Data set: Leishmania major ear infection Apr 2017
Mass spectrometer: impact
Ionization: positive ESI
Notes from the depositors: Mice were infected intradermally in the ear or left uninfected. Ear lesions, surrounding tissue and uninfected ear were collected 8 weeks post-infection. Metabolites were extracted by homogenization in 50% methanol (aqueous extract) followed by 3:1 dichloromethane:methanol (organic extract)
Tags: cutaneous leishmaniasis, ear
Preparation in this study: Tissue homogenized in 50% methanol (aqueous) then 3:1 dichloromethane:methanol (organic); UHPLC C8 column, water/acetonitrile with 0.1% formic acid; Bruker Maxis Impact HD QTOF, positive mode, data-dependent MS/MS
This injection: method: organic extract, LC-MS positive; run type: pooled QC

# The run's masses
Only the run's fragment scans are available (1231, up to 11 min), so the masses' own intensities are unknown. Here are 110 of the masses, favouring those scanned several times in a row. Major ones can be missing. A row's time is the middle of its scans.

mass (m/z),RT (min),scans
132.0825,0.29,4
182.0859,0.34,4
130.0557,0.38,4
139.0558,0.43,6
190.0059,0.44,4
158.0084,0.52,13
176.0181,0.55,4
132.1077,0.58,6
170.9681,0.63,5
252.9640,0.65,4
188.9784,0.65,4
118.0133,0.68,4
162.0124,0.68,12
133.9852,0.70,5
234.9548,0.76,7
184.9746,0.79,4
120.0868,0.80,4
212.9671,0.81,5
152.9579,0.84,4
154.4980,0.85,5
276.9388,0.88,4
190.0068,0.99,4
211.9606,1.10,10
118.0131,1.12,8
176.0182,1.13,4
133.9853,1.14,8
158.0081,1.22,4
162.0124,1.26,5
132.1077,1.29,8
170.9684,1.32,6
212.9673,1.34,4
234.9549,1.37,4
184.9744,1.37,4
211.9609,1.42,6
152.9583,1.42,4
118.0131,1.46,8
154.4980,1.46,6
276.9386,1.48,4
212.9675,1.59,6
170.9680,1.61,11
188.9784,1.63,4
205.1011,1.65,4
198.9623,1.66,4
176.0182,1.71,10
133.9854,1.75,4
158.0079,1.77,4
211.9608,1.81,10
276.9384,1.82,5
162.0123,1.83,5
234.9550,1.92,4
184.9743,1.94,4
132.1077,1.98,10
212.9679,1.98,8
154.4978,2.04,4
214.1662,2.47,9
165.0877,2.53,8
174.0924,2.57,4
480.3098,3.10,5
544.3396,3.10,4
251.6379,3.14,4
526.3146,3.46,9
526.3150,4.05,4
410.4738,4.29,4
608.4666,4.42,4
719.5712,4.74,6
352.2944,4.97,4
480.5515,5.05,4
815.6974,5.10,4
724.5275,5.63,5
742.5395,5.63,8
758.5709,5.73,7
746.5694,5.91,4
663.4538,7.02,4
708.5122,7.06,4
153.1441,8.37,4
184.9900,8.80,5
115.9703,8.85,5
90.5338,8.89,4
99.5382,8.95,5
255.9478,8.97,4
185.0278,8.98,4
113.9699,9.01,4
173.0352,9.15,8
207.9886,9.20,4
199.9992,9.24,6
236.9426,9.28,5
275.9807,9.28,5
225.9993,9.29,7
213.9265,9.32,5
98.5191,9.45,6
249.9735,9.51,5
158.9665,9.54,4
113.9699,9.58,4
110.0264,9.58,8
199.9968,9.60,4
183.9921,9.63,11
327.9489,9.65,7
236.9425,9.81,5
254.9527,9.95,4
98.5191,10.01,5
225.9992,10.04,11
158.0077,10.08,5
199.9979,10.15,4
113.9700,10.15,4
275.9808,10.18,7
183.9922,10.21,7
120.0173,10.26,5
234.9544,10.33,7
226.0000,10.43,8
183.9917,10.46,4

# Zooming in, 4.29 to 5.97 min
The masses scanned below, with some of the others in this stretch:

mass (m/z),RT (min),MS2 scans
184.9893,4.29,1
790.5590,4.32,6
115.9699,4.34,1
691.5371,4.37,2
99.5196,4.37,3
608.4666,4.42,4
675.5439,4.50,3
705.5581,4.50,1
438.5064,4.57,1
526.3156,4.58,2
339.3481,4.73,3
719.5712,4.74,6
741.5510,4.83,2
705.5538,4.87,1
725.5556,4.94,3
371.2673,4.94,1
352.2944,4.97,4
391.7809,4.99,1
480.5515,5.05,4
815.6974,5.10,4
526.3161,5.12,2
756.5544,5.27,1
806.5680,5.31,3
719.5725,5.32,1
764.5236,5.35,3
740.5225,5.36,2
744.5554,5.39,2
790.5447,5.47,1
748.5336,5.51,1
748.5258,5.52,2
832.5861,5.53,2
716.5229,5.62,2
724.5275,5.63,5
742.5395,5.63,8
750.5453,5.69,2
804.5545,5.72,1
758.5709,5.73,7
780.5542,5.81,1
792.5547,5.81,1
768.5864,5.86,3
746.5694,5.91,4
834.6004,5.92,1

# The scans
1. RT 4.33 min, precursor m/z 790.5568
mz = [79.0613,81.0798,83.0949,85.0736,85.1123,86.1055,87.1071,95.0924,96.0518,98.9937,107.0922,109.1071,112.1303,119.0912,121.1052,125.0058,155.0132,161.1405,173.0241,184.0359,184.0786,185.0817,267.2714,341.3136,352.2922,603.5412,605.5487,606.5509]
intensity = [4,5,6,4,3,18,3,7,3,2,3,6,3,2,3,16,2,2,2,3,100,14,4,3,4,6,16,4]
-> Ion formula probably C42H81NO10P+. Some main peaks are unassigned, so the spectrum may be mixed.

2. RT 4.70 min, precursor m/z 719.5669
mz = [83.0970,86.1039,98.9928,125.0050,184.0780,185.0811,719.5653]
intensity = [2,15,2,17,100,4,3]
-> Likely formula C39H79N2O7P ([M+H]+, ion C39H80N2O7P+). This scan alone may not settle the call.
Peak formulas, by exact mass: 184.0780 = C12H10NO+; 719.5653 = C39H80N2O7P+ precursor

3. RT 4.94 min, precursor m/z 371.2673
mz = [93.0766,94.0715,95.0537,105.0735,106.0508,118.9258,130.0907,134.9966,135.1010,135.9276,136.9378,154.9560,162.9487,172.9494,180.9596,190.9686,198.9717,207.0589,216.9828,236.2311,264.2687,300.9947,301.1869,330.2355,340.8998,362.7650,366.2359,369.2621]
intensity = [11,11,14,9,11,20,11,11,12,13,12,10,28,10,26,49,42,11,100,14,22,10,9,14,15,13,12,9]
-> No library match. No confident formula.

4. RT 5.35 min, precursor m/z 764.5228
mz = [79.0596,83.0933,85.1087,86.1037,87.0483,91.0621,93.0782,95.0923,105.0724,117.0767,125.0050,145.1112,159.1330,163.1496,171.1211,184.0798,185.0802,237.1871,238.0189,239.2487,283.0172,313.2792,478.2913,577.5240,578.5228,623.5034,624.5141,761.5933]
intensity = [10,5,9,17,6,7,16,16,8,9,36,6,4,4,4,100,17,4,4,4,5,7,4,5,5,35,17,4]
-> [M+H]+ of PE 38:6, C43H74NO8P (rule-based lipid annotation). Sum composition; the individual chains are not resolved.
Peak formulas, by exact mass: 283.0172 = C15H8O4P+; 478.2913 = C23H45NO7P+; 577.5240 = C37H69O4+ loss of C6H6NO4P; 624.5141 = C37H71NO4P+ loss of C6H4O4

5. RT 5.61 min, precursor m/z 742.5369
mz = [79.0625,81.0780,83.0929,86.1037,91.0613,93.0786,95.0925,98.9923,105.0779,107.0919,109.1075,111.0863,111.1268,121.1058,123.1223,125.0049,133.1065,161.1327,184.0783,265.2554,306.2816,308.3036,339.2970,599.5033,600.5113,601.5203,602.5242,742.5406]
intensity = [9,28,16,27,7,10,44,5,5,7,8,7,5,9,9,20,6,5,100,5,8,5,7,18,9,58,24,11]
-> The ion is C41H77NO8P+. Class: Glycerophospholipids.
Peak formulas, by exact mass: 161.1327 = C12H17+; 184.0783 = C12H10NO+; 265.2554 = C18H33O+; 306.2816 = C20H36NO+; 600.5113 = C35H71NO4P+ loss of C6H6O4; 601.5203 = C39H69O4+ loss of C2H8NO4P; 742.5406 = C41H77NO8P+ precursor

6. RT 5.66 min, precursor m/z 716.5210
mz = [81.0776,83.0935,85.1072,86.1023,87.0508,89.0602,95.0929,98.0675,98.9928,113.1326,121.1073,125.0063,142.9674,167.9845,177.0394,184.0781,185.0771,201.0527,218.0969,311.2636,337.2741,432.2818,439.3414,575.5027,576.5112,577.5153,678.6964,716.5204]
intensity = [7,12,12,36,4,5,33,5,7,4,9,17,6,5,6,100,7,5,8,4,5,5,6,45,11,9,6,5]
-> The ion is C39H75NO8P+.
Peak formulas, by exact mass: 113.1326 = C8H17+; 184.0781 = C12H10NO+; 201.0527 = C5H14O6P+; 337.2741 = C21H37O3+; 439.3414 = C26H47O5+; 575.5027 = C37H67O4+ loss of C2H8NO4P; 576.5112 = C33H71NO4P+ loss of C6H4O4; 716.5204 = C39H75NO8P+ precursor

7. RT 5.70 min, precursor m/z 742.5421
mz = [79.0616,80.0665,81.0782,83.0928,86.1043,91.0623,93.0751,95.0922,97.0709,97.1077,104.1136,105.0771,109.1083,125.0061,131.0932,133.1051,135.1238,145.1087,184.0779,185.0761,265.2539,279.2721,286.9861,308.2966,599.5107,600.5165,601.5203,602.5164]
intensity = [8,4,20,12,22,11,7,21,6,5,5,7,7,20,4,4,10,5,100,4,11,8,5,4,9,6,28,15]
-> Ion formula probably C41H77NO8P+. Class: Glycerophospholipids.
Peak formulas, by exact mass: 184.0779 = C12H10NO+; 265.2539 = C18H33O+; 279.2721 = C19H35O+; 308.2966 = C20H38NO+; 599.5107 = C39H67O4+; 600.5165 = C35H71NO4P+ loss of C6H6O4; 601.5203 = C39H69O4+ loss of C2H8NO4P; 602.5164 = C38H68NO4+ loss of C3H9O4P

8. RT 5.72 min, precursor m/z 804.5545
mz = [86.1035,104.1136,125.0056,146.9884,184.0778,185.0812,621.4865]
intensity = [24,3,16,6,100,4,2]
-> [M+H]+ of PC 38:7, C46H78NO8P.
Peak formulas, by exact mass: 184.0778 = C12H10NO+

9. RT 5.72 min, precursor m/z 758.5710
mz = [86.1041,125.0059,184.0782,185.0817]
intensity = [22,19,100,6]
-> A weak lead: PC 34:2, C42H80NO8P, [M+H]+.
Peak formulas, by exact mass: 184.0782 = C12H10NO+

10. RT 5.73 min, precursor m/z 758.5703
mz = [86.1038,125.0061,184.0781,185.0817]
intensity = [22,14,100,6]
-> A weak lead: PC 34:2, C42H80NO8P, [M+H]+.
Peak formulas, by exact mass: 184.0781 = C12H10NO+

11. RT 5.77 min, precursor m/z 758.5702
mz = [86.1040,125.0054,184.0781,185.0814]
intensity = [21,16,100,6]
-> A weak lead: PC 34:2, C42H80NO8P, [M+H]+.
Peak formulas, by exact mass: 184.0781 = C12H10NO+

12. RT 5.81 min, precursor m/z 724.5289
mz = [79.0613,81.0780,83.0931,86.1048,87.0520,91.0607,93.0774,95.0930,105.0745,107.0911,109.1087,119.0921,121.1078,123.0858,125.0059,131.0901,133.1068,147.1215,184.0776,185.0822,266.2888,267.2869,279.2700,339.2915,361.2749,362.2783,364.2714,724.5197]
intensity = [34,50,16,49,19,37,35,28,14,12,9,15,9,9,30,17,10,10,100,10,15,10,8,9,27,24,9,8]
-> The ion is C41H75NO7P+. This scan alone may not settle the call.

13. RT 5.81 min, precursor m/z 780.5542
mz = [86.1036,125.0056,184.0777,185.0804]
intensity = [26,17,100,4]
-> Comes out with scan 9, and the two masses fit one molecule, C42H80NO8P, as [M+H]+ there and [M+Na]+ here. That would make the ion C42H80NNaO8P+.
Peak formulas, by exact mass: 184.0777 = C12H10NO+

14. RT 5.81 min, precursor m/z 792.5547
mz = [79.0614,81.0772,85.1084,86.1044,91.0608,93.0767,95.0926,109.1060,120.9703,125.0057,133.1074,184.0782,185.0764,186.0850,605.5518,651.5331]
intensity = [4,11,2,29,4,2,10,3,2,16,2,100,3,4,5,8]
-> The ion is C45H79NO8P+.
Peak formulas, by exact mass: 184.0782 = C12H10NO+; 605.5518 = C39H73O4+ loss of C6H6NO4P

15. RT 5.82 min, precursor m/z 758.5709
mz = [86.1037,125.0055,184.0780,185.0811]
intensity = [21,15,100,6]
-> A weak lead: PC 34:2, C42H80NO8P, [M+H]+.
Peak formulas, by exact mass: 184.0780 = C12H10NO+

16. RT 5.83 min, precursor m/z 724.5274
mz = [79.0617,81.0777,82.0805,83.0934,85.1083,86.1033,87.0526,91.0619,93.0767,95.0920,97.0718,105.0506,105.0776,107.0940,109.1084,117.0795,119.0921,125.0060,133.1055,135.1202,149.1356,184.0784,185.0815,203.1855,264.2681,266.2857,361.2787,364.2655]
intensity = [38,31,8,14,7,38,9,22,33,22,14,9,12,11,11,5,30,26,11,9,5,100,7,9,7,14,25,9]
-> The ion is C41H75NO7P+. Some main peaks are unassigned, so the spectrum may be mixed.

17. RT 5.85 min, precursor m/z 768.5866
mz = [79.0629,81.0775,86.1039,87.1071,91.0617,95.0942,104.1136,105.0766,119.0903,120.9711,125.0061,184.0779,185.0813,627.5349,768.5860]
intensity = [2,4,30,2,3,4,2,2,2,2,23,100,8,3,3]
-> Likely the lipid PC O-36:4 (C44H82NO7P, [M+H]+).
Peak formulas, by exact mass: 184.0779 = C12H10NO+; 768.5860 = C44H83NO7P+ precursor

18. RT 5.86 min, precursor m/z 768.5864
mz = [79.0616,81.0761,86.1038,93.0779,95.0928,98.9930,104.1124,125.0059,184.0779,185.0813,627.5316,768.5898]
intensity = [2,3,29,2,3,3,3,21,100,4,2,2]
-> Likely the lipid PC O-36:4 (C44H82NO7P, [M+H]+).
Peak formulas, by exact mass: 184.0779 = C12H10NO+; 768.5898 = C44H83NO7P+ precursor

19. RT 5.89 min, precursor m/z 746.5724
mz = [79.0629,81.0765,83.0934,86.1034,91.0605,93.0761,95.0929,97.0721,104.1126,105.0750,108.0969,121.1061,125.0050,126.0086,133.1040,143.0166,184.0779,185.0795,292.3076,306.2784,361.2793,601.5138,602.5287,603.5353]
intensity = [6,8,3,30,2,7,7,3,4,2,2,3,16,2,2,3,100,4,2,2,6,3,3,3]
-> Likely formula C41H80NO8P ([M+H]+, ion C41H81NO8P+). Class: Glycerophospholipids.
Peak formulas, by exact mass: 184.0779 = C12H10NO+

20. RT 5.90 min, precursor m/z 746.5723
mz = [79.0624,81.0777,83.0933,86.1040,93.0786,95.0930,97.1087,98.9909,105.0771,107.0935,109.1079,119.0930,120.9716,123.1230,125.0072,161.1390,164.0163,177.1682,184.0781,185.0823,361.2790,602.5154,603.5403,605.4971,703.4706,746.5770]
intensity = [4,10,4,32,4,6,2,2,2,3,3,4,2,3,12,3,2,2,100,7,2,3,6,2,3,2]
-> Likely formula C41H80NO8P ([M+H]+, ion C41H81NO8P+).
Peak formulas, by exact mass: 184.0781 = C12H10NO+; 603.5403 = C39H71O4+; 746.5770 = C41H81NO8P+ precursor

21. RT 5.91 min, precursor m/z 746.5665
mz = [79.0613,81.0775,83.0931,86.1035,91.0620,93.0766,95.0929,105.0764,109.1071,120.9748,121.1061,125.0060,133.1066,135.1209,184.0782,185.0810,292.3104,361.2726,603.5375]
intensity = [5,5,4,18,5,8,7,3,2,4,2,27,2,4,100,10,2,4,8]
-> Likely formula C41H80NO8P ([M+H]+, ion C41H81NO8P+).
Peak formulas, by exact mass: 184.0782 = C12H10NO+; 603.5375 = C39H71O4+

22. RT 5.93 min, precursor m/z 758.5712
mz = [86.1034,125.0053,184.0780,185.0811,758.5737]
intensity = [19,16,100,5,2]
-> A weak lead: PC 34:2, C42H80NO8P, [M+H]+.
Peak formulas, by exact mass: 184.0780 = C12H10NO+; 758.5737 = C42H81NO8P+ precursor

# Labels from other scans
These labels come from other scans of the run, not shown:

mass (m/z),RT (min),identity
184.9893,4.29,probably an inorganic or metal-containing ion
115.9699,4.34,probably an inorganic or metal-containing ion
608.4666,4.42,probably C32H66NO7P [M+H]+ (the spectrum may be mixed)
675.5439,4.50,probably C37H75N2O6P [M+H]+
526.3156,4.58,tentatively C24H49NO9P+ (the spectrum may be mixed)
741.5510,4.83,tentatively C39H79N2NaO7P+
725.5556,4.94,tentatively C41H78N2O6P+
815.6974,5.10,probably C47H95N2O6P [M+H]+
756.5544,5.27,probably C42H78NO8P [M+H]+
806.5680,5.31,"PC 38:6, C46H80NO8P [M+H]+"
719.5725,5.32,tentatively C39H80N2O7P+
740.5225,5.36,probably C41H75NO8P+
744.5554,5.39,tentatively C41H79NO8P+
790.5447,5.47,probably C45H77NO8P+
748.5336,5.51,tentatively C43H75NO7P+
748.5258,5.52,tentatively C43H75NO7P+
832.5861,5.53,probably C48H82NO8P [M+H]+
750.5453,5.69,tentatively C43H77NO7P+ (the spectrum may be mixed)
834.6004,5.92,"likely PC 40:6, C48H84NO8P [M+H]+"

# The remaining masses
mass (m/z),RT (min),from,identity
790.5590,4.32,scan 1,tentatively C42H81NO10P+ (the spectrum may be mixed)
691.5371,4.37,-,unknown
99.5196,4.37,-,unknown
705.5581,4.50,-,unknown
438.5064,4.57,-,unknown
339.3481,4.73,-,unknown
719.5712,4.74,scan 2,probably C39H79N2O7P [M+H]+
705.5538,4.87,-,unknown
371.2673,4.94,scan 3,unknown
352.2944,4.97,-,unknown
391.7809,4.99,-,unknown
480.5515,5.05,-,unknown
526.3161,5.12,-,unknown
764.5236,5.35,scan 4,"PE 38:6, C43H74NO8P [M+H]+"
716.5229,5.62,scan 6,C39H75NO8P+
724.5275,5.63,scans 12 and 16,probably C41H75NO7P+
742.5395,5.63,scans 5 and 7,C41H77NO8P+
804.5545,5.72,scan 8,"PC 38:7, C46H78NO8P [M+H]+"
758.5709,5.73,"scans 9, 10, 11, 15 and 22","tentatively PC 34:2, C42H80NO8P [M+H]+"
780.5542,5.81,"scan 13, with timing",probably [M+Na]+ of the molecule that gives 758.5709 (tentatively PC 34:2)
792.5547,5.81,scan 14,C45H79NO8P+
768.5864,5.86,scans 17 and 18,"likely PC O-36:4, C44H82NO7P [M+H]+"
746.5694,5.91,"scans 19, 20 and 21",probably C41H80NO8P [M+H]+

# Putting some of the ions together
- At 5.73 min, 2 masses probably come from one molecule, tentatively PC 34:2 (C42H80NO8P): 758.5709 [M+H]+ and 780.5542 [M+Na]+.